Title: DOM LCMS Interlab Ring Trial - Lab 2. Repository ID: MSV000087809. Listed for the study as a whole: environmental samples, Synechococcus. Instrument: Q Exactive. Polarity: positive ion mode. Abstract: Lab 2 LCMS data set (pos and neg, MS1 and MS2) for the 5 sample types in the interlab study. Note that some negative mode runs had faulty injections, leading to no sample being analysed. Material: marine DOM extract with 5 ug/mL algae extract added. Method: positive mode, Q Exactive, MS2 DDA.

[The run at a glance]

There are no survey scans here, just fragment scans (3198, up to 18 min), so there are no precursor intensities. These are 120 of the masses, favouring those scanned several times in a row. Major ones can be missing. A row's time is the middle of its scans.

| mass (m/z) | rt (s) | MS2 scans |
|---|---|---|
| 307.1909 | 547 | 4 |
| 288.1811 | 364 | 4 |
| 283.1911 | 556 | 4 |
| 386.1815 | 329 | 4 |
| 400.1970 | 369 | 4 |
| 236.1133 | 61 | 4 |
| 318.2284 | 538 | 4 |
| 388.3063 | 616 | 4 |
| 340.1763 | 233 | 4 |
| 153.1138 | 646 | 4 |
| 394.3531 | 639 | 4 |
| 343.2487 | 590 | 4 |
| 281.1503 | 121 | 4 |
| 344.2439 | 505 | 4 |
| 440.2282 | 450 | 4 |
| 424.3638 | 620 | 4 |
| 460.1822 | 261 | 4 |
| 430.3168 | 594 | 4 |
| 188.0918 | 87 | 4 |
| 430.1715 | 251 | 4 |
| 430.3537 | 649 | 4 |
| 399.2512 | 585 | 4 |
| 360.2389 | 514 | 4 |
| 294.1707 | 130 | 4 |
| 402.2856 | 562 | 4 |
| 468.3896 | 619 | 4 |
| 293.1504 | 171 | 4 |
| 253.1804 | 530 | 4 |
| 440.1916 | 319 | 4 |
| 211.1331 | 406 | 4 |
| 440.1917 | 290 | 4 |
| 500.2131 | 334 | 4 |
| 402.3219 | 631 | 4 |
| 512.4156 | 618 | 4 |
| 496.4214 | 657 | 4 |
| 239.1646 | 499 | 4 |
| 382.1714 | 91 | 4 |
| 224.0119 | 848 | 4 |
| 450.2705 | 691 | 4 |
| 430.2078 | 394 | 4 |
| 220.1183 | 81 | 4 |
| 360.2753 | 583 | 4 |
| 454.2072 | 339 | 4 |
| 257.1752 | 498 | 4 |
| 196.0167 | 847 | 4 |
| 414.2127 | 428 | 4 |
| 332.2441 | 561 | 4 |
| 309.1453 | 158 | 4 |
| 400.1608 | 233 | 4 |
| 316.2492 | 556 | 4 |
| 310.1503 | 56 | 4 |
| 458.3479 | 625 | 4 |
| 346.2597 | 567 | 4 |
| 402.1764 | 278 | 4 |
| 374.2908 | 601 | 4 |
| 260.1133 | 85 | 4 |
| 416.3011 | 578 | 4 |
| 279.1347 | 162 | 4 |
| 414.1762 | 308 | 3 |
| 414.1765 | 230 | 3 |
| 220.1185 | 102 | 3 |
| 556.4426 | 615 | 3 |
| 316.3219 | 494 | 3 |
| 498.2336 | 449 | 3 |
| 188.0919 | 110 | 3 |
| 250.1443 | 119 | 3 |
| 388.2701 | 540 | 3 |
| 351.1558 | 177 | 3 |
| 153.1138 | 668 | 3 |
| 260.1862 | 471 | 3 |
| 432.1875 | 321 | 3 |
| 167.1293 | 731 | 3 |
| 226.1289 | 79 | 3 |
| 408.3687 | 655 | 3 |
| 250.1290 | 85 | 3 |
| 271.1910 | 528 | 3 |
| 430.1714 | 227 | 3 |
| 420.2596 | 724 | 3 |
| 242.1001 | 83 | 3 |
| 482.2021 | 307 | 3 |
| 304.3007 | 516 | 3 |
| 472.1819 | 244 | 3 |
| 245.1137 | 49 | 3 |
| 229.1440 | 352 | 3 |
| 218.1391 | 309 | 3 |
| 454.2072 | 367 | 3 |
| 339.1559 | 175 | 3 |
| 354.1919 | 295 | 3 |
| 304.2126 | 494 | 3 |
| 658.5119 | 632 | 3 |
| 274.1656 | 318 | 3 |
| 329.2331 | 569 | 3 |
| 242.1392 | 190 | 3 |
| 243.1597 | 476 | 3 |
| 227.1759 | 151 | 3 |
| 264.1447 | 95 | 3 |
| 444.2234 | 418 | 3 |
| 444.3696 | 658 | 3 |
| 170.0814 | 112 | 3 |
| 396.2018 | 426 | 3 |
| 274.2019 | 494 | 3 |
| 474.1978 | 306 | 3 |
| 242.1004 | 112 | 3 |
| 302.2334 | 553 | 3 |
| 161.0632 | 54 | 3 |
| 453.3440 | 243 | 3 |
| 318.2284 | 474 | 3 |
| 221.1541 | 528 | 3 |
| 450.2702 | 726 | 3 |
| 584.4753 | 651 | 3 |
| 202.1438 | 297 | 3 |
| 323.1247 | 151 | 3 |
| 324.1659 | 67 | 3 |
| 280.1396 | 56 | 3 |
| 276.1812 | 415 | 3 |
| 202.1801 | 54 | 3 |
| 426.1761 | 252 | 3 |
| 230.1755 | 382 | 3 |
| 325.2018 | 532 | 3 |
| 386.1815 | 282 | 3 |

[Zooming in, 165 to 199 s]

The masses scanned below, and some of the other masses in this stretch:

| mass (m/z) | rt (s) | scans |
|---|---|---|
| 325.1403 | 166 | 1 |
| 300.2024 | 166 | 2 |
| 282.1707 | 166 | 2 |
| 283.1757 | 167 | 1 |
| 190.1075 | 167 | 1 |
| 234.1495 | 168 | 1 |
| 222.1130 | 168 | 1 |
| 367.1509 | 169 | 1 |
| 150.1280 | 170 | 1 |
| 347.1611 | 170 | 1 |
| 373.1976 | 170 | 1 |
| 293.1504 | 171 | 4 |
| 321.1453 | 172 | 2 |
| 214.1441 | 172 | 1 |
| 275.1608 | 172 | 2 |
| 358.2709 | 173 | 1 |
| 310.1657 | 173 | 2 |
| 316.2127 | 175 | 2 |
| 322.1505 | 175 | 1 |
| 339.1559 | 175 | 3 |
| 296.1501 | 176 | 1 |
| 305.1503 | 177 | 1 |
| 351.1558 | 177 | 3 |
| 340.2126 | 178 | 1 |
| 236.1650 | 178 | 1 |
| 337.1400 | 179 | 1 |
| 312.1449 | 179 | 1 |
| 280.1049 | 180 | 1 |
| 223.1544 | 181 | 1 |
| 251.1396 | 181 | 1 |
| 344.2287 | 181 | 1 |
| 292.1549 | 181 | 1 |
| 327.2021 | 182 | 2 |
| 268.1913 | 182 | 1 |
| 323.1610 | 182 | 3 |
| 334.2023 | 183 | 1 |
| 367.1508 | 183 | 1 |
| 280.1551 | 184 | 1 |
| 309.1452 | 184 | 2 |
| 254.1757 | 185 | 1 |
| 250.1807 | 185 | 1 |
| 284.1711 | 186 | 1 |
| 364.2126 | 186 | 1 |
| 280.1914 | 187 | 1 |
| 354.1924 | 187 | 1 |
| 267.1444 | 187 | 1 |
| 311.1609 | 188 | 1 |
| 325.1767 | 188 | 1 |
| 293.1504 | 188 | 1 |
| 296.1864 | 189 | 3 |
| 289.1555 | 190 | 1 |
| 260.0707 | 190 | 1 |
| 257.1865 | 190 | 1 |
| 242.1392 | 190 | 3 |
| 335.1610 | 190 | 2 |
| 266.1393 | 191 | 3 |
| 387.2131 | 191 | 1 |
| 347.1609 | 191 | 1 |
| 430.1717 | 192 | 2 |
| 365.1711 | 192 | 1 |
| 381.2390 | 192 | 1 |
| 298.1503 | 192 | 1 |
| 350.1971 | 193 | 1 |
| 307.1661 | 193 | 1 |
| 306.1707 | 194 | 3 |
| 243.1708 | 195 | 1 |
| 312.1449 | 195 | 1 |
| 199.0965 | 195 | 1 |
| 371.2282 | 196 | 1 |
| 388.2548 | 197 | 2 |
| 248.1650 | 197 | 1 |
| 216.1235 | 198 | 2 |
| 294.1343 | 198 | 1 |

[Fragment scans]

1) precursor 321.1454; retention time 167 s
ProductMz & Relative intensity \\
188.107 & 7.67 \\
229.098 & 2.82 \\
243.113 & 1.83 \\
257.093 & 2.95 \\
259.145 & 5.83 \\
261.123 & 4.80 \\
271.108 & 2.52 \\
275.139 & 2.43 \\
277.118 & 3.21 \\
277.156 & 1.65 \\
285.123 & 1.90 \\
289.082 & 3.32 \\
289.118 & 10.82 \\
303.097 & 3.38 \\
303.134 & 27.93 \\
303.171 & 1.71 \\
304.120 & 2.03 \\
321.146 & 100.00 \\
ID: Ion formula C16H21N2O5+; adduct and structure open.
Peak formulas, by exact mass: m/z 321.146 C16H21N2O5+ precursor; m/z 303.134 C16H19N2O4+ (loss of H2O); m/z 289.118 C15H17N2O4+ (loss of CH4O); m/z 285.123 C16H17N2O3+ (loss of 2 H2O); m/z 277.156 C15H21N2O3+ (loss of CO2); m/z 277.118 C14H17N2O4+ (loss of C2H4O); m/z 275.139 C15H19N2O3+ (loss of CH2O2); m/z 271.108 C15H15N2O3+; m/z 261.123 C14H17N2O3+ (loss of C2H4O2); m/z 259.145 C15H19N2O2+ (loss of CH2O3); m/z 257.093 C14H13N2O3+; m/z 243.113 C14H15N2O2+ (loss of C2H6O3); m/z 229.098 C13H13N2O2+ (loss of C3H8O3); m/z 188.107 C12H14NO+

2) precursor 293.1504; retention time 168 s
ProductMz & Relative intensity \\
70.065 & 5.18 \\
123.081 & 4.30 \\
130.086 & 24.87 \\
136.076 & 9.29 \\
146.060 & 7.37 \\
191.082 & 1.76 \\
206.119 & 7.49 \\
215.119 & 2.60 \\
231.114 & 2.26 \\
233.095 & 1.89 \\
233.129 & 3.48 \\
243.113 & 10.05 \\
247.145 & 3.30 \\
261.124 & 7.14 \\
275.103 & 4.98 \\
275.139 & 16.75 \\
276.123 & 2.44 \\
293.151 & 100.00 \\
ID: Ion formula C15H21N2O4+; adduct and structure open.
Peak formulas, by exact mass: m/z 293.151 C15H21N2O4+ precursor; m/z 276.123 C15H18NO4+ (loss of NH3); m/z 275.139 C15H19N2O3+ (loss of H2O); m/z 261.124 C14H17N2O3+ (loss of CH4O); m/z 247.145 C14H19N2O2+ (loss of CH2O2); m/z 243.113 C14H15N2O2+; m/z 233.129 C13H17N2O2+ (loss of C2H4O2); m/z 206.119 C12H16NO2+ (loss of C3H5NO2); m/z 191.082 C10H11N2O2+; m/z 146.060 C9H8NO+; m/z 136.076 C8H10NO+; m/z 130.086 C6H12NO2+; m/z 70.065 C4H8N+

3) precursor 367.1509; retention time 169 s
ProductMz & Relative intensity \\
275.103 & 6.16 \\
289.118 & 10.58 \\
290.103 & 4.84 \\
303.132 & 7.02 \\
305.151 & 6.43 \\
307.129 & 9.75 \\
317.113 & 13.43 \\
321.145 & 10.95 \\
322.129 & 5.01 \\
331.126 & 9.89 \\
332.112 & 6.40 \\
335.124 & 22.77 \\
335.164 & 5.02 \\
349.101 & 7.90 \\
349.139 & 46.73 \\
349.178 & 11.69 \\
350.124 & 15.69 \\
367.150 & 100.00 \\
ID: C17H23N2O7+; most likely C17H22N2O7 as [M+H]+. No structure assigned.
Peak formulas, by exact mass: m/z 367.150 C17H23N2O7+ precursor; m/z 350.124 C17H20NO7+ (loss of NH3); m/z 349.139 C17H21N2O6+ (loss of H2O); m/z 335.124 C16H19N2O6+ (loss of CH4O); m/z 332.112 C17H18NO6+ (loss of H2O + NH3); m/z 322.129 C16H20NO6+ (loss of CH3NO); m/z 321.145 C16H21N2O5+ (loss of CH2O2); m/z 317.113 C16H17N2O5+; m/z 307.129 C15H19N2O5+ (loss of C2H4O2); m/z 305.151 C16H21N2O4+ (loss of CH2O3); m/z 303.132 C13H21NO7+•; m/z 290.103 C15H16NO5+ (loss of C2H7NO2); m/z 289.118 C15H17N2O4+ (loss of C2H6O3); m/z 275.103 C14H15N2O4+ (loss of C3H8O3)

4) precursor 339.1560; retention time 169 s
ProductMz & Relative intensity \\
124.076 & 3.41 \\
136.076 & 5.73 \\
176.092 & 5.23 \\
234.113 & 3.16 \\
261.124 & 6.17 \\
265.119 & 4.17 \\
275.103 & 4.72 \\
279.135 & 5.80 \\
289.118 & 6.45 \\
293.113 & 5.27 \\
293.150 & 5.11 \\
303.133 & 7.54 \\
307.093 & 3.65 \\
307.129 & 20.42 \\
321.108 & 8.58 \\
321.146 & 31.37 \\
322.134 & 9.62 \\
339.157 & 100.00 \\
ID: Ion formula C16H23N2O6+; adduct and structure open.
Peak formulas, by exact mass: m/z 339.157 C16H23N2O6+ precursor; m/z 321.146 C16H21N2O5+ (loss of H2O); m/z 307.129 C15H19N2O5+ (loss of CH4O); m/z 303.133 C16H19N2O4+ (loss of 2 H2O); m/z 293.150 C15H21N2O4+ (loss of CH2O2); m/z 293.113 C14H17N2O5+ (loss of C2H6O); m/z 289.118 C15H17N2O4+; m/z 279.135 C14H19N2O4+ (loss of C2H4O2); m/z 275.103 C14H15N2O4+; m/z 265.119 C13H17N2O4+ (loss of C3H6O2); m/z 261.124 C14H17N2O3+ (loss of C2H6O3); m/z 234.113 C13H16NO3+; m/z 176.092 C7H14NO4+; m/z 136.076 C8H10NO+; m/z 124.076 C7H10NO+

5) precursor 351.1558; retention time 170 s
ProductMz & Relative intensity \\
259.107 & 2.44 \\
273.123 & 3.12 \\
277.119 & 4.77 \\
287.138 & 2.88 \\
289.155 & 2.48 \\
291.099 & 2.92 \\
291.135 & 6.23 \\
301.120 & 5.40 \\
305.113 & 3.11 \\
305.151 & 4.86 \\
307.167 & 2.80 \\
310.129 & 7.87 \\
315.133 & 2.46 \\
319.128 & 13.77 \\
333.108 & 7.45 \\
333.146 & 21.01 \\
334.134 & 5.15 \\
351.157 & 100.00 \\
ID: Ion formula probably C17H23N2O6+.
Peak formulas, by exact mass: m/z 351.157 C17H23N2O6+ precursor; m/z 333.146 C17H21N2O5+ (loss of H2O); m/z 319.128 C16H19N2O5+ (loss of CH4O); m/z 315.133 C17H19N2O4+ (loss of 2 H2O); m/z 310.129 C15H20NO6+ (loss of C2H3N); m/z 307.167 C16H23N2O4+ (loss of CO2); m/z 305.151 C16H21N2O4+ (loss of CH2O2); m/z 305.113 C15H17N2O5+ (loss of C2H6O); m/z 301.120 C16H17N2O4+; m/z 291.135 C15H19N2O4+ (loss of C2H4O2); m/z 291.099 C14H15N2O5+ (loss of C3H8O); m/z 289.155 C16H21N2O3+ (loss of CH2O3); m/z 287.138 C13H21NO6+•; m/z 277.119 C14H17N2O4+ (loss of C3H6O2); m/z 273.123 C15H17N2O3+ (loss of C2H6O3); m/z 259.107 C14H15N2O3+ (loss of C3H8O3)

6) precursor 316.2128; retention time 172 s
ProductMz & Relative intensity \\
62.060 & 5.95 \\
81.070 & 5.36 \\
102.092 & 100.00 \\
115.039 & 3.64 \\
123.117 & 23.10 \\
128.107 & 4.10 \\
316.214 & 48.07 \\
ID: C16H30NO5+; most likely C16H29NO5 as [M+H]+. No structure assigned. Class: Fatty Acyls.
Chance of each structure for C16H29NO5 [M+H]+: 11% COC(=O)CCC(=O)OCCN1C(C)(C)CC(O)CC1(C)C; 3% CC1(C)CC(OC(=O)CCCC(=O)O)CC(C)(C)N1CCO (in silico); 3% COC(=O)CCC(=O)OC1CC(C)(C)N(CCO)C(C)(C)C1 (in silico); 83% something else
Peak formulas, by exact mass: m/z 316.214 C16H30NO5+ precursor; m/z 128.107 C7H14NO+; m/z 123.117 C9H15+; m/z 102.092 C5H12NO+; m/z 81.070 C6H9+; m/z 62.060 C2H8NO+

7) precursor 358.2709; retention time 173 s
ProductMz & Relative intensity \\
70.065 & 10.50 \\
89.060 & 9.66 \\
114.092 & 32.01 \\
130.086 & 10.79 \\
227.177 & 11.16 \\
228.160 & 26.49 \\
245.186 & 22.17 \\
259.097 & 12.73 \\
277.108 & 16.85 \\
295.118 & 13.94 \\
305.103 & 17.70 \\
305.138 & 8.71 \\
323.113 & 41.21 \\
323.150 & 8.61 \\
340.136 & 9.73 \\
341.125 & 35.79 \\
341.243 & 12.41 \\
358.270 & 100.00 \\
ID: Ion formula C18H36N3O4+; adduct and structure open.

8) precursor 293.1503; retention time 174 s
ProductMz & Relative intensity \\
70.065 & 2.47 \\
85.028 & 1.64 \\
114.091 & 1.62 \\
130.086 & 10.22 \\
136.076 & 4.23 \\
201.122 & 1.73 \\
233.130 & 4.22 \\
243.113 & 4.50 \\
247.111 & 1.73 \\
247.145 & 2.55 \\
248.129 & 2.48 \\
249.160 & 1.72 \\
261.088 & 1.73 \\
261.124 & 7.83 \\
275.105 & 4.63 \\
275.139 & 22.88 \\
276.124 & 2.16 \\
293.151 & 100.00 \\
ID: Ion formula probably C15H21N2O4+.
Peak formulas, by exact mass: m/z 293.151 C15H21N2O4+ precursor; m/z 276.124 C15H18NO4+ (loss of NH3); m/z 275.139 C15H19N2O3+ (loss of H2O); m/z 261.124 C14H17N2O3+ (loss of CH4O); m/z 249.160 C14H21N2O2+ (loss of CO2); m/z 248.129 C14H18NO3+ (loss of CH3NO); m/z 247.145 C14H19N2O2+ (loss of CH2O2); m/z 243.113 C14H15N2O2+; m/z 233.130 C13H17N2O2+ (loss of C2H4O2); m/z 136.076 C8H10NO+; m/z 130.086 C6H12NO2+; m/z 114.091 C6H12NO+; m/z 85.028 C4H5O2+; m/z 70.065 C4H8N+

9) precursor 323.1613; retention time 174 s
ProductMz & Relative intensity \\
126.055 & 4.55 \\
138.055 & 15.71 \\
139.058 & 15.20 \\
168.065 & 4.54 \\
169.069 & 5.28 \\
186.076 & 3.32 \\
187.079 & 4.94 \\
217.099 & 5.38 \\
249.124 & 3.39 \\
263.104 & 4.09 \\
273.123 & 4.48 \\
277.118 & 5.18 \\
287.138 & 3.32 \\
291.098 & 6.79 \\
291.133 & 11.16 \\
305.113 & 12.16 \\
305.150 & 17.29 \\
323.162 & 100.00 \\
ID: Ion formula probably C16H23N2O5+. A better scan would help confirm this.
Peak formulas, by exact mass: m/z 323.162 C16H23N2O5+ precursor; m/z 305.150 C16H21N2O4+ (loss of H2O); m/z 291.133 C15H19N2O4+ (loss of CH4O); m/z 287.138 C16H19N2O3+ (loss of 2 H2O); m/z 277.118 C14H17N2O4+ (loss of C2H6O); m/z 273.123 C15H17N2O3+; m/z 263.104 C13H15N2O4+ (loss of C3H8O); m/z 249.124 C13H17N2O3+ (loss of C3H6O2); m/z 186.076 C8H12NO4+; m/z 168.065 C8H10NO3+; m/z 138.055 C7H8NO2+; m/z 126.055 C6H8NO2+

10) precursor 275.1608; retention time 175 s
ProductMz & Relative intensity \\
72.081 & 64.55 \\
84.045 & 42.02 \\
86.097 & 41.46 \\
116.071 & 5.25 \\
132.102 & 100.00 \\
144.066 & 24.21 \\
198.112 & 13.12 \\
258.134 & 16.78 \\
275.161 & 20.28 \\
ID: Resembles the [M+H]+ spectrum of gamma-Glutamylleucine (CC(C)CC(N=C(O)CCC(N)C(=O)O)C(=O)O, m/z 261.1445); the precursor differs by +CH2. Ion C12H23N2O5+, neutral C12H22N2O5. Reads as one more CH2 (methylated form or homolog). Treat the relationship as a lead only.
Peak formulas, by exact mass: m/z 275.161 C12H23N2O5+ precursor; m/z 258.134 C12H20NO5+ (loss of NH3); m/z 198.112 C10H16NO3+ (loss of C2H7NO2); m/z 144.066 C6H10NO3+; m/z 132.102 C6H14NO2+; m/z 116.071 C5H10NO2+; m/z 86.097 C5H12N+; m/z 84.045 C4H6NO+

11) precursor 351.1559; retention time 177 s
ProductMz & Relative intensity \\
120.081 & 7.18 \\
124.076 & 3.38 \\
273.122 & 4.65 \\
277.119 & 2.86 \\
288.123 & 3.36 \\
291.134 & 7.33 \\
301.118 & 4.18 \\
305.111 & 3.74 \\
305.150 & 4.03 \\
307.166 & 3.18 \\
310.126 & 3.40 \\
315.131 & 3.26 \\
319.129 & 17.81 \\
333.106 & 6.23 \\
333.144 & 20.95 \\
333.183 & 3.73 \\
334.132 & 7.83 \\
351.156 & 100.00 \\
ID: Ion formula probably C17H23N2O6+.
Peak formulas, by exact mass: m/z 351.156 C17H23N2O6+ precursor; m/z 333.144 C17H21N2O5+ (loss of H2O); m/z 319.129 C16H19N2O5+ (loss of CH4O); m/z 307.166 C16H23N2O4+ (loss of CO2); m/z 305.150 C16H21N2O4+ (loss of CH2O2); m/z 301.118 C16H17N2O4+; m/z 291.134 C15H19N2O4+ (loss of C2H4O2); m/z 288.123 C16H18NO4+ (loss of CH5NO2); m/z 277.119 C14H17N2O4+ (loss of C3H6O2); m/z 273.122 C12H19NO6+•; m/z 124.076 C7H10NO+; m/z 120.081 C8H10N+

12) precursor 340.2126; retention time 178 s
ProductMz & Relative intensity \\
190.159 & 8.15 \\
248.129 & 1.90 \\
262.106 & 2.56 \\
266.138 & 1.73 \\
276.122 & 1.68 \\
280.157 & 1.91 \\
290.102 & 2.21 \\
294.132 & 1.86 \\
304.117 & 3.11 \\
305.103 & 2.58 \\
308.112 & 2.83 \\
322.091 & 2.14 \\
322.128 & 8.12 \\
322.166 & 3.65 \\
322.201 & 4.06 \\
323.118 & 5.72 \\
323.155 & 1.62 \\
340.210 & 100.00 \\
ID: Probably not a sample metabolite as such: calcium adduct ion, CaC12H34N3O5+.

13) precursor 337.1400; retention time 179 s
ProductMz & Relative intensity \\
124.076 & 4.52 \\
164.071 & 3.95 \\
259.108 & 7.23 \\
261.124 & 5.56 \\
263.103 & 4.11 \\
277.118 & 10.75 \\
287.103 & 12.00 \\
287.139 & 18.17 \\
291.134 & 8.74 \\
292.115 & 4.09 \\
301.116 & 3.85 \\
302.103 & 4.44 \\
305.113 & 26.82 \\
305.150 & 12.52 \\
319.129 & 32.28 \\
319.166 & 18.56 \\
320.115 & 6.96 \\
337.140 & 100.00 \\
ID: Ion formula probably C16H21N2O6+.
Peak formulas, by exact mass: m/z 337.140 C16H21N2O6+ precursor; m/z 320.115 C16H18NO6+ (loss of NH3); m/z 319.129 C16H19N2O5+ (loss of H2O); m/z 305.113 C15H17N2O5+ (loss of CH4O); m/z 302.103 C16H16NO5+ (loss of H2O + NH3); m/z 291.134 C15H19N2O4+ (loss of CH2O2); m/z 287.103 C15H15N2O4+; m/z 277.118 C14H17N2O4+ (loss of C2H4O2); m/z 263.103 C13H15N2O4+ (loss of C3H6O2); m/z 261.124 C14H17N2O3+ (loss of C2H4O3); m/z 259.108 C14H15N2O3+ (loss of C2H6O3); m/z 164.071 C9H10NO2+; m/z 124.076 C7H10NO+

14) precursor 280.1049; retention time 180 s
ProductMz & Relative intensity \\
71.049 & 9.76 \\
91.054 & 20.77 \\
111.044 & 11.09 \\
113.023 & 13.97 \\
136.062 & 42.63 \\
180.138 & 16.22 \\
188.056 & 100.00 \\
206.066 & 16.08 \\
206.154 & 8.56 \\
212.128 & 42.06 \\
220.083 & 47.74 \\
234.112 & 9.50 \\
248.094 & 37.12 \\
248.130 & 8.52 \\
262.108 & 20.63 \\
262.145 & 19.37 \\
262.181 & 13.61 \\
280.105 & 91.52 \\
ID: C11H14N5O4+; most likely C11H13N5O4 as [M+H]+. No structure assigned.
Peak formulas, by exact mass: m/z 280.105 C11H14N5O4+ precursor; m/z 220.083 C9H10N5O2+ (loss of C2H4O2); m/z 188.056 C8H6N5O+ (loss of C3H8O3); m/z 136.062 C5H6N5+; m/z 113.023 C5H5O3+; m/z 111.044 C6H7O2+; m/z 91.054 C7H7+; m/z 71.049 C4H7O+

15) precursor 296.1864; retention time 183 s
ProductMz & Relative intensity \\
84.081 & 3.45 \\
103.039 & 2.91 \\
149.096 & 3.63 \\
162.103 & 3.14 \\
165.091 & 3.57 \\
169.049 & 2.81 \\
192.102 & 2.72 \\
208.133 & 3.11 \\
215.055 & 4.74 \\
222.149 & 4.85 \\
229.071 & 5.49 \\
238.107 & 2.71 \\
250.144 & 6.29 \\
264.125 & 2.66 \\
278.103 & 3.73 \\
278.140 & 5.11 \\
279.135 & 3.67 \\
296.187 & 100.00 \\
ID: Ion formula probably C16H26NO4+.
Peak formulas, by exact mass: m/z 296.187 C16H26NO4+ precursor; m/z 250.144 C14H20NO3+ (loss of C2H6O); m/z 238.107 C12H16NO4+ (loss of C4H10); m/z 222.149 C13H20NO2+ (loss of C3H6O2); m/z 208.133 C12H18NO2+ (loss of C4H8O2); m/z 192.102 C11H14NO2+; m/z 169.049 C8H9O4+; m/z 165.091 C10H13O2+; m/z 149.096 C10H13O+; m/z 103.039 C4H7O3+; m/z 84.081 C5H10N+

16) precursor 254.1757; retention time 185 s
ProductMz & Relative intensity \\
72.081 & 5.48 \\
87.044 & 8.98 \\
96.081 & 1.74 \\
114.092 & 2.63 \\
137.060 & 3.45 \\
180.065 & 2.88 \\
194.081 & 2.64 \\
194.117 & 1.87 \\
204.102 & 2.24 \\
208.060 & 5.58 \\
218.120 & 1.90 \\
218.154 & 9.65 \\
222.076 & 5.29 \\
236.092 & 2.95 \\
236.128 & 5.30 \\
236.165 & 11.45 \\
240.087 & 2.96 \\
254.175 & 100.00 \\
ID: Ion formula C14H24NO3+; adduct and structure open.
Peak formulas, by exact mass: m/z 254.175 C14H24NO3+ precursor; m/z 236.165 C14H22NO2+ (loss of H2O); m/z 218.154 C14H20NO+ (loss of 2 H2O); m/z 137.060 C8H9O2+; m/z 114.092 C6H12NO+; m/z 96.081 C6H10N+; m/z 87.044 C4H7O2+; m/z 72.081 C4H10N+

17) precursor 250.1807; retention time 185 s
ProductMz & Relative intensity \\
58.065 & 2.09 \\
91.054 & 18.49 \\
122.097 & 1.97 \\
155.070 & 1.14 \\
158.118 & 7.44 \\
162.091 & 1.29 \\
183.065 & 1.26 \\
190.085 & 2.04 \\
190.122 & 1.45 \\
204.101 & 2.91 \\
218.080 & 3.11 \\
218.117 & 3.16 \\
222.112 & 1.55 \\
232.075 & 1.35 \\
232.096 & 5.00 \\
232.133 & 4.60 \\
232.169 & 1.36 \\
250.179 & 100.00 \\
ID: Ion formula C15H24NO2+; adduct and structure open.
Chance of each structure for C15H23NO2 [M+H]+: 27% 8-(benzylamino)octanoic acid, O=C(O)CCCCCCCNCc1ccccc1; 10% 6-(1-phenylpropan-2-ylamino)hexanoic acid, CC(Cc1ccccc1)NCCCCCC(=O)O; 63% something else
Peak formulas, by exact mass: m/z 250.179 C15H24NO2+ precursor; m/z 232.169 C15H22NO+ (loss of H2O); m/z 162.091 C10H12NO+ (loss of C5H12O); m/z 158.118 C8H16NO2+ (loss of C7H8); m/z 122.097 C8H12N+; m/z 91.054 C7H7+; m/z 58.065 C3H8N+

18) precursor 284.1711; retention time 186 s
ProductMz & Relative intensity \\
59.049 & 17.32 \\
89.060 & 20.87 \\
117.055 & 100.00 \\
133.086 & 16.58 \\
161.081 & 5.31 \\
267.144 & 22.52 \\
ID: Tentatively COC(=O)COCCOCCOCCOCCO (C11H22O7, [M+NH4]+). Class: Carboxylic acids and derivatives.
Chance of each structure for C11H22O7 [M+NH4]+: 69% COC(=O)COCCOCCOCCOCCO; 31% something else
Peak formulas, by exact mass: m/z 267.144 C11H23O7+ (loss of NH3); m/z 133.086 C6H13O3+; m/z 117.055 C5H9O3+; m/z 89.060 C4H9O2+; m/z 59.049 C3H7O+

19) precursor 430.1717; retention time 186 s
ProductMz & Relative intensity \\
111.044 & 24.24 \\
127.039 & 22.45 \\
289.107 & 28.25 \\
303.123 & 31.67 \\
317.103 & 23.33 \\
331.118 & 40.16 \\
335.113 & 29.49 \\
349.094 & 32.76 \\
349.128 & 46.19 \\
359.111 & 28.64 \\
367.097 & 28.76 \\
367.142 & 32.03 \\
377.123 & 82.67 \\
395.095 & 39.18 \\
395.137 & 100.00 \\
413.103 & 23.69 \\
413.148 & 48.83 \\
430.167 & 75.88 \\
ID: By mass alone: 127.039 C6H7O3+, 111.044 C6H7O2+.

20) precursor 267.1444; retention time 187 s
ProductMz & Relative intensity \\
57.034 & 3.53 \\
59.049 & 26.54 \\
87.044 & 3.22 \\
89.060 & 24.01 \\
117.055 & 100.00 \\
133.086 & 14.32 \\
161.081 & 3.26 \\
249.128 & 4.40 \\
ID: Comes out with scan 18, and the two masses fit one molecule, C11H22O7, as [M+NH4]+ there and [M+H]+ here. That would make the ion C11H23O7+.
Peak formulas, by exact mass: m/z 161.081 C7H13O4+; m/z 133.086 C6H13O3+; m/z 117.055 C5H9O3+; m/z 89.060 C4H9O2+; m/z 87.044 C4H7O2+; m/z 59.049 C3H7O+

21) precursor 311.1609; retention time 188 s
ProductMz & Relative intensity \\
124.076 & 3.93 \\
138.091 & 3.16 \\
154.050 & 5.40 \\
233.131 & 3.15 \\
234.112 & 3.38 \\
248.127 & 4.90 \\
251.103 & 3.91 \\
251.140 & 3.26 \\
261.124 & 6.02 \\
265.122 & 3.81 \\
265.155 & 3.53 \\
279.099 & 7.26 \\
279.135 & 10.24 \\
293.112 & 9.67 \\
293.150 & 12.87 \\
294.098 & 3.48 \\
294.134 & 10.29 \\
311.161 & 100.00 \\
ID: Ion formula probably C15H23N2O5+.
Peak formulas, by exact mass: m/z 311.161 C15H23N2O5+ precursor; m/z 294.134 C15H20NO5+ (loss of NH3); m/z 293.150 C15H21N2O4+ (loss of H2O); m/z 279.135 C14H19N2O4+ (loss of CH4O); m/z 265.155 C14H21N2O3+ (loss of CH2O2); m/z 261.124 C14H17N2O3+; m/z 251.140 C13H19N2O3+ (loss of C2H4O2); m/z 251.103 C12H15N2O4+ (loss of C3H8O); m/z 248.127 C14H18NO3+ (loss of CH5NO2); m/z 234.112 C13H16NO3+ (loss of C2H7NO2); m/z 154.050 C7H8NO3+; m/z 138.091 C8H12NO+; m/z 124.076 C7H10NO+

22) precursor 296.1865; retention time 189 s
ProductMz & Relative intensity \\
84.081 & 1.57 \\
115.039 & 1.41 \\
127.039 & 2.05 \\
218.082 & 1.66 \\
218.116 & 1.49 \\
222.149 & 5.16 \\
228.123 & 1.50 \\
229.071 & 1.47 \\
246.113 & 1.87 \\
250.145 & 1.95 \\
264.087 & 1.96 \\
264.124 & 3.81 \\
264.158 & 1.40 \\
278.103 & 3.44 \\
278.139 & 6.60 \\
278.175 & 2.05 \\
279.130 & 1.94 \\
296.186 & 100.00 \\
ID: Ion formula probably C16H26NO4+. A better scan would help confirm this.

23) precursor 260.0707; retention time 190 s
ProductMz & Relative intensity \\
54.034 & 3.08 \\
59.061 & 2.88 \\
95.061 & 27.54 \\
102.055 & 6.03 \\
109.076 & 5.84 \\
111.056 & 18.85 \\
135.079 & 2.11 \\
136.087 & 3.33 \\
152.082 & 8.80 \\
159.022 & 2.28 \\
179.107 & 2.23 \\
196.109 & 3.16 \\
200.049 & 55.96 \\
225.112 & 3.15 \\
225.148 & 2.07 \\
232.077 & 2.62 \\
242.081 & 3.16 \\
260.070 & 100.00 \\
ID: C9H14N3O4S+; most likely C9H13N3O4S as [M+H]+. No structure assigned.
Peak formulas, by exact mass: m/z 260.070 C9H14N3O4S+ precursor; m/z 200.049 C7H10N3O2S+ (loss of C2H4O2); m/z 196.109 C9H14N3O2+ (loss of O2S); m/z 159.022 C5H7N2O2S+; m/z 152.082 C7H10N3O+; m/z 136.087 C7H10N3+; m/z 111.056 C5H7N2O+; m/z 109.076 C6H9N2+; m/z 102.055 C4H8NO2+; m/z 95.061 C5H7N2+; m/z 59.061 C2H7N2+; m/z 54.034 C3H4N+

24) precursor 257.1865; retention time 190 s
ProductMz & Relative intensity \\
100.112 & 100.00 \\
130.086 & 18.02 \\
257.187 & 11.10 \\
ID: C13H25N2O3+; most likely C13H24N2O3 as [M+H]+. No structure assigned. Class: Carboxylic acids and derivatives.
Chance of each structure for C13H24N2O3 [M+H]+: 12% CCC(C)C(NC)C(=O)N1CCCC1C(=O)OC (in silico); 88% something else
Peak formulas, by exact mass: m/z 257.187 C13H25N2O3+ precursor; m/z 130.086 C6H12NO2+; m/z 100.112 C6H14N+

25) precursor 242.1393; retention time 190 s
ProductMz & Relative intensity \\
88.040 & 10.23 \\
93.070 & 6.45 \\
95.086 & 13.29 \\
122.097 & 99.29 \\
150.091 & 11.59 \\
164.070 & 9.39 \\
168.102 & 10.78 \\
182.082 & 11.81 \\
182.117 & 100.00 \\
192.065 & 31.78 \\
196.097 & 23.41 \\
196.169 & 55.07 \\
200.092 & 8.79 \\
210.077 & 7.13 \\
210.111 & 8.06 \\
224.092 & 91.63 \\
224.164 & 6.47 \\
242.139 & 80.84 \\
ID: Tentatively C=C(C)C1CNC(C(=O)OC)C1CC(=O)OC (C12H19NO4, [M+H]+). Class: Carboxylic acids and derivatives.
Chance of each structure for C12H19NO4 [M+H]+: 56% C=C(C)C1CNC(C(=O)OC)C1CC(=O)OC; 44% something else
Peak formulas, by exact mass: m/z 242.139 C12H20NO4+ precursor; m/z 200.092 C9H14NO4+ (loss of C3H6); m/z 196.097 C10H14NO3+ (loss of C2H6O); m/z 182.117 C10H16NO2+ (loss of C2H4O2); m/z 182.082 C9H12NO3+ (loss of C3H8O); m/z 168.102 C9H14NO2+ (loss of C3H6O2); m/z 164.070 C9H10NO2+; m/z 150.091 C9H12NO+ (loss of C3H8O3); m/z 122.097 C8H12N+; m/z 95.086 C7H11+; m/z 93.070 C7H9+; m/z 88.040 C3H6NO2+

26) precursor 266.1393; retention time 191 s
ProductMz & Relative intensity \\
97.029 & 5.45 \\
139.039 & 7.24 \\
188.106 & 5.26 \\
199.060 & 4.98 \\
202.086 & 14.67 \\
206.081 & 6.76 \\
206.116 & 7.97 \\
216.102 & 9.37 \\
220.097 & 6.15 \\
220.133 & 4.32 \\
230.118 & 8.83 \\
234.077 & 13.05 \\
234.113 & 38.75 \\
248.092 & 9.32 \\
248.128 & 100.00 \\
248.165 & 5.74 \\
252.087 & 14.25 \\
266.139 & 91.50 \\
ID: Ion formula C14H20NO4+; adduct and structure open.
Peak formulas, by exact mass: m/z 266.139 C14H20NO4+ precursor; m/z 248.128 C14H18NO3+ (loss of H2O); m/z 234.113 C13H16NO3+ (loss of CH4O); m/z 230.118 C14H16NO2+ (loss of 2 H2O); m/z 220.133 C13H18NO2+ (loss of CH2O2); m/z 220.097 C12H14NO3+ (loss of C2H6O); m/z 216.102 C13H14NO2+; m/z 206.081 C11H12NO3+ (loss of C3H8O); m/z 202.086 C12H12NO2+; m/z 188.106 C12H14NO+ (loss of C2H6O3); m/z 139.039 C7H7O3+; m/z 97.029 C5H5O2+

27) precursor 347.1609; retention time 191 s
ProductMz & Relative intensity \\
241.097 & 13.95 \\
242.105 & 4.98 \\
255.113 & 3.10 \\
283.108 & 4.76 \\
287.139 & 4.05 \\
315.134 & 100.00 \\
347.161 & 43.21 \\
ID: Ion formula C18H23N2O5+; adduct and structure open.
Peak formulas, by exact mass: m/z 347.161 C18H23N2O5+ precursor; m/z 315.134 C17H19N2O4+ (loss of CH4O); m/z 287.139 C16H19N2O3+ (loss of C2H4O2); m/z 283.108 C16H15N2O3+; m/z 241.097 C14H13N2O2+

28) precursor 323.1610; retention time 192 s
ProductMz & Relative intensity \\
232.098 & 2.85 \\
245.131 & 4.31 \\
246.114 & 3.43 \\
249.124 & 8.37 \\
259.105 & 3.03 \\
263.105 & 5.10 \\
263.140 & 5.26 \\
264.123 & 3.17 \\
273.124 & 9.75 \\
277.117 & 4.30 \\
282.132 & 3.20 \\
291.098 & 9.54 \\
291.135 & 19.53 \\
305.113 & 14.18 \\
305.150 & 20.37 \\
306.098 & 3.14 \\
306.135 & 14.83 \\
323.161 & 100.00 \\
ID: Ion formula probably C16H23N2O5+.
Peak formulas, by exact mass: m/z 323.161 C16H23N2O5+ precursor; m/z 306.135 C16H20NO5+ (loss of NH3); m/z 305.150 C16H21N2O4+ (loss of H2O); m/z 291.135 C15H19N2O4+ (loss of CH4O); m/z 273.124 C15H17N2O3+; m/z 264.123 C14H18NO4+ (loss of C2H5NO); m/z 263.140 C14H19N2O3+ (loss of C2H4O2); m/z 249.124 C13H17N2O3+ (loss of C3H6O2); m/z 246.114 C14H16NO3+ (loss of C2H7NO2); m/z 232.098 C13H14NO3+ (loss of C3H9NO2)

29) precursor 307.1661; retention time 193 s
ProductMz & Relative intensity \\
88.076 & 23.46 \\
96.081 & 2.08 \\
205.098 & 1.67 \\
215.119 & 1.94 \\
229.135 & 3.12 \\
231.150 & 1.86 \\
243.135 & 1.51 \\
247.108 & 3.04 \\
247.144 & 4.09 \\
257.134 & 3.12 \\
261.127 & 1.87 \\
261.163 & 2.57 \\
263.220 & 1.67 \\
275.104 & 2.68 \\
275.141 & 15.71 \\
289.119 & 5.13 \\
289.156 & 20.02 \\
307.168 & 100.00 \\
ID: Mass differences fit H2O to 289.156, CH4O to 275.141, C2H4O2 to 247.144. By mass alone: 96.081 C6H10N+, 88.076 C4H10NO+.

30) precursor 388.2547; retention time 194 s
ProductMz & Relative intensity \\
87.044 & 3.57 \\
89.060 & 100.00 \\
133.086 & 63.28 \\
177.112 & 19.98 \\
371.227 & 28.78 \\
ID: [M+NH4]+ of C16H34O9: Octaethylene glycol, OCCOCCOCCOCCOCCOCCOCCOCCO. Class: Organooxygen compounds.
Chance of each structure for C16H34O9 [M+NH4]+: 91% Octaethylene glycol, OCCOCCOCCOCCOCCOCCOCCOCCO; 9% something else
Peak formulas, by exact mass: m/z 371.227 C16H35O9+ (loss of NH3); m/z 177.112 C8H17O4+ (piece *CCOCCOCCOCCO); m/z 133.086 C6H13O3+ (piece *CCOCCOCCO); m/z 89.060 C4H9O2+ (piece *CCOCCO)

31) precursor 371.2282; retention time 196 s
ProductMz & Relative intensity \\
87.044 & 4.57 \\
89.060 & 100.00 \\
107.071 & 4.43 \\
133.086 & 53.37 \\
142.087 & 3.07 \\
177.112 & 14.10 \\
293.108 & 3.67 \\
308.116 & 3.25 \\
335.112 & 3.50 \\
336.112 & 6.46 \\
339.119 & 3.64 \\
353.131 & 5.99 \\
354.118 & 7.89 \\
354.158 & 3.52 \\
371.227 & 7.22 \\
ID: Appears at about the same time as scan 30, and together they fit one molecule, C16H34O9, as [M+NH4]+ there and [M+H]+ here. Tentatively Octaethylene glycol, OCCOCCOCCOCCOCCOCCOCCOCCO (C16H34O9, [M+H]+).
Chance of each structure for C16H34O9 [M+H]+: 63% Octaethylene glycol, OCCOCCOCCOCCOCCOCCOCCOCCO; 37% something else
Peak formulas, by exact mass: m/z 371.227 C16H35O9+ precursor; m/z 177.112 C8H17O4+; m/z 133.086 C6H13O3+; m/z 107.071 C4H11O3+; m/z 89.060 C4H9O2+; m/z 87.044 C4H7O2+

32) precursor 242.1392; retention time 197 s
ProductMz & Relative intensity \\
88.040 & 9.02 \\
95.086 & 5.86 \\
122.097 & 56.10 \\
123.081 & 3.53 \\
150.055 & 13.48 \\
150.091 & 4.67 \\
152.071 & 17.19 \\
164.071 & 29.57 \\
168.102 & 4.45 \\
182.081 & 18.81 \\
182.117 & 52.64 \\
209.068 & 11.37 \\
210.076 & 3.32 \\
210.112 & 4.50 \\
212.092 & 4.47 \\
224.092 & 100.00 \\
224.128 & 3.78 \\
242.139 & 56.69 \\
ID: C12H20NO4+; most likely C12H19NO4 as [M+H]+. No structure assigned. A better scan would help confirm this.
Peak formulas, by exact mass: m/z 242.139 C12H20NO4+ precursor; m/z 212.092 C10H14NO4+ (loss of C2H6); m/z 210.112 C11H16NO3+ (loss of CH4O); m/z 182.117 C10H16NO2+ (loss of C2H4O2); m/z 182.081 C9H12NO3+ (loss of C3H8O); m/z 168.102 C9H14NO2+ (loss of C3H6O2); m/z 164.071 C9H10NO2+; m/z 152.071 C8H10NO2+ (loss of C4H10O2); m/z 150.091 C9H12NO+ (loss of C3H8O3); m/z 122.097 C8H12N+; m/z 95.086 C7H11+; m/z 88.040 C3H6NO2+

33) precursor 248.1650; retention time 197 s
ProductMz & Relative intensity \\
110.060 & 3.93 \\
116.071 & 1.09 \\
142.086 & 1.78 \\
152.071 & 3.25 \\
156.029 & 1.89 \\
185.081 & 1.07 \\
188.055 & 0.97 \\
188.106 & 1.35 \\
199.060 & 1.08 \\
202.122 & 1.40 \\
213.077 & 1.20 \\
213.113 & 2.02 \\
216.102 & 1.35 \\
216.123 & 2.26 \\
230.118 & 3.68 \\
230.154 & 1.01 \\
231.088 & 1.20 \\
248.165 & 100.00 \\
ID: Ion formula probably C15H22NO2+.
Peak formulas, by exact mass: m/z 248.165 C15H22NO2+ precursor; m/z 230.154 C15H20NO+ (loss of H2O); m/z 202.122 C13H16NO+ (loss of C2H6O); m/z 152.071 C8H10NO2+ (loss of C7H12); m/z 142.086 C7H12NO2+; m/z 116.071 C5H10NO2+; m/z 110.060 C6H8NO+

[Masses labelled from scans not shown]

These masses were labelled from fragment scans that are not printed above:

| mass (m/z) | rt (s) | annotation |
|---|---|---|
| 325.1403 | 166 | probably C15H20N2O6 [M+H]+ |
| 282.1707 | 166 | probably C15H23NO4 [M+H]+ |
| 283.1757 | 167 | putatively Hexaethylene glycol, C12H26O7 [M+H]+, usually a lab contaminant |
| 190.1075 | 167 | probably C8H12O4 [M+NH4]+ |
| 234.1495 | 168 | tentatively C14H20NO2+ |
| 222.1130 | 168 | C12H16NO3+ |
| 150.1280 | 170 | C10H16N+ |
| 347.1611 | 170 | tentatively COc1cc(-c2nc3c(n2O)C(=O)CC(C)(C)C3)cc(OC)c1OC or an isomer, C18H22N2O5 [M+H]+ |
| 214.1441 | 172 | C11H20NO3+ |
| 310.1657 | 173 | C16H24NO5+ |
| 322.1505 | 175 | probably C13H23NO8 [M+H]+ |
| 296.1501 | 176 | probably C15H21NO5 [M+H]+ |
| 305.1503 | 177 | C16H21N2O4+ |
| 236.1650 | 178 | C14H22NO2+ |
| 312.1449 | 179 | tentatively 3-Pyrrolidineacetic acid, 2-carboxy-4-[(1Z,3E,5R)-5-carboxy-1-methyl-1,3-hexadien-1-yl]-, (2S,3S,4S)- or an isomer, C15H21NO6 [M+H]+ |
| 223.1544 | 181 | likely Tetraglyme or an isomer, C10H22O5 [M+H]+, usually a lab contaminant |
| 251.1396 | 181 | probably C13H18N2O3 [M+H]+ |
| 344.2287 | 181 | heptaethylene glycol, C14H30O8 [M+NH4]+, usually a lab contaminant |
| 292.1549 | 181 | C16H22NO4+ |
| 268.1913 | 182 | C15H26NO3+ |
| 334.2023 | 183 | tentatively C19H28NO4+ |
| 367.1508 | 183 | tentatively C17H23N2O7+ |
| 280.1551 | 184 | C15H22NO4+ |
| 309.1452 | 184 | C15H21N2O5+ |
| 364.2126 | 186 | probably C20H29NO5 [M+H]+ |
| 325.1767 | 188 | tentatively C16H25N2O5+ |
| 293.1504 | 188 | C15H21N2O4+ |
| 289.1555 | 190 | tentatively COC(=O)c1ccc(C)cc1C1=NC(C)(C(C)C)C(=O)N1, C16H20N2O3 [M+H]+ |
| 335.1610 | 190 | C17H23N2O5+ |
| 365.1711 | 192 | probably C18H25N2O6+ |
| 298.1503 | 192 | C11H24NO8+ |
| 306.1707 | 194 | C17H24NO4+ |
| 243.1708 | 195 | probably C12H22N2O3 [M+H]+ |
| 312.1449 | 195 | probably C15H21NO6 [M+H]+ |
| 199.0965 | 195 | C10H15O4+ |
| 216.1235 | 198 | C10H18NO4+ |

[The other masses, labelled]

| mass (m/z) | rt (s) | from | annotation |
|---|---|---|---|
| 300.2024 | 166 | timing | probably [M+NH4]+ of the molecule that gives 283.1757 (putatively Hexaethylene glycol), usually a lab contaminant |
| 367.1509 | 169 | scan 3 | probably C17H22N2O7 [M+H]+ |
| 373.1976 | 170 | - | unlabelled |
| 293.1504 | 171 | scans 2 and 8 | C15H21N2O4+ |
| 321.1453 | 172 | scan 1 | C16H21N2O5+ |
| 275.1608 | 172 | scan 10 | probably C12H22N2O5 [M+H]+ |
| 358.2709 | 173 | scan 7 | probably C18H36N3O4+ |
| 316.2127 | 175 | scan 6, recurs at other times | probably C16H29NO5 [M+H]+ (perhaps background, or a peak's tail) |
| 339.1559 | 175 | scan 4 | C16H23N2O6+ |
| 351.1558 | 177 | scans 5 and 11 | tentatively C17H23N2O6+ |
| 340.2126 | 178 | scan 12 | probably a calcium adduct ion |
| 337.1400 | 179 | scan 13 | tentatively C16H21N2O6+ |
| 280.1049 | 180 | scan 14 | probably C11H13N5O4 [M+H]+ |
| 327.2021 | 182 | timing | probably [M+H]+ of the molecule that gives 344.2287 (heptaethylene glycol), usually a lab contaminant |
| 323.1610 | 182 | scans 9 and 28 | tentatively C16H23N2O5+ |
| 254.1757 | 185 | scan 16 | C14H24NO3+ |
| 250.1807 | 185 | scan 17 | C15H24NO2+ |
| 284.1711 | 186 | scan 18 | tentatively COC(=O)COCCOCCOCCOCCO, C11H22O7 [M+NH4]+, usually a lab contaminant |
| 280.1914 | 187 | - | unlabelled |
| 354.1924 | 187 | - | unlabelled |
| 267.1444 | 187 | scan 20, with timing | probably [M+H]+ of the molecule that gives 284.1711 (tentatively COC(=O)COCCOCCOCCOCCO), usually a lab contaminant |
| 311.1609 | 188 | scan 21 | tentatively C15H23N2O5+ |
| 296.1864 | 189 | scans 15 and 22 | tentatively C16H26NO4+ |
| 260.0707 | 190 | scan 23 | probably C9H13N3O4S [M+H]+ |
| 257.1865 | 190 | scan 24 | probably C13H24N2O3 [M+H]+ |
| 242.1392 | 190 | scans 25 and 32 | tentatively C=C(C)C1CNC(C(=O)OC)C1CC(=O)OC, C12H19NO4 [M+H]+ |
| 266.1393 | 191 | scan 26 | C14H20NO4+ |
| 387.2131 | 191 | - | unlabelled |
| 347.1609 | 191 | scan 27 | C18H23N2O5+ |
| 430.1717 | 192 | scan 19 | unlabelled |
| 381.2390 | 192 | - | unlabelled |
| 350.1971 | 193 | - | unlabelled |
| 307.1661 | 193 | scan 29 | unlabelled |
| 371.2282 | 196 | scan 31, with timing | probably [M+H]+ of the molecule that gives 388.2548 (Octaethylene glycol), usually a lab contaminant |
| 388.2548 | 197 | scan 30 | Octaethylene glycol, C16H34O9 [M+NH4]+, usually a lab contaminant |
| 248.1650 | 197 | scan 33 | tentatively C15H22NO2+ |
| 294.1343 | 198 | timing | probably [M+H-H2O]+ of the molecule that gives 312.1449 (C15H21NO6) |

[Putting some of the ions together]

- At 167 s, 2 masses probably come from one molecule, putatively Hexaethylene glycol (C12H26O7), usually a lab contaminant: 283.1757 [M+H]+ and 300.2024 [M+NH4]+.
- At 181 s, 2 masses probably come from one molecule, heptaethylene glycol (C14H30O8), usually a lab contaminant: 344.2287 [M+NH4]+ and 327.2021 [M+H]+.
- At 186 s, 2 masses probably come from one molecule, tentatively COC(=O)COCCOCCOCCOCCO (C11H22O7), usually a lab contaminant: 284.1711 [M+NH4]+ and 267.1444 [M+H]+.
- At 195 s, 2 masses probably come from one molecule, C15H21NO6: 312.1449 [M+H]+ and 294.1343 [M+H-H2O]+.
- At 197 s, 2 masses probably come from one molecule, Octaethylene glycol (C16H34O9), usually a lab contaminant: 388.2548 [M+NH4]+ and 371.2282 [M+H]+.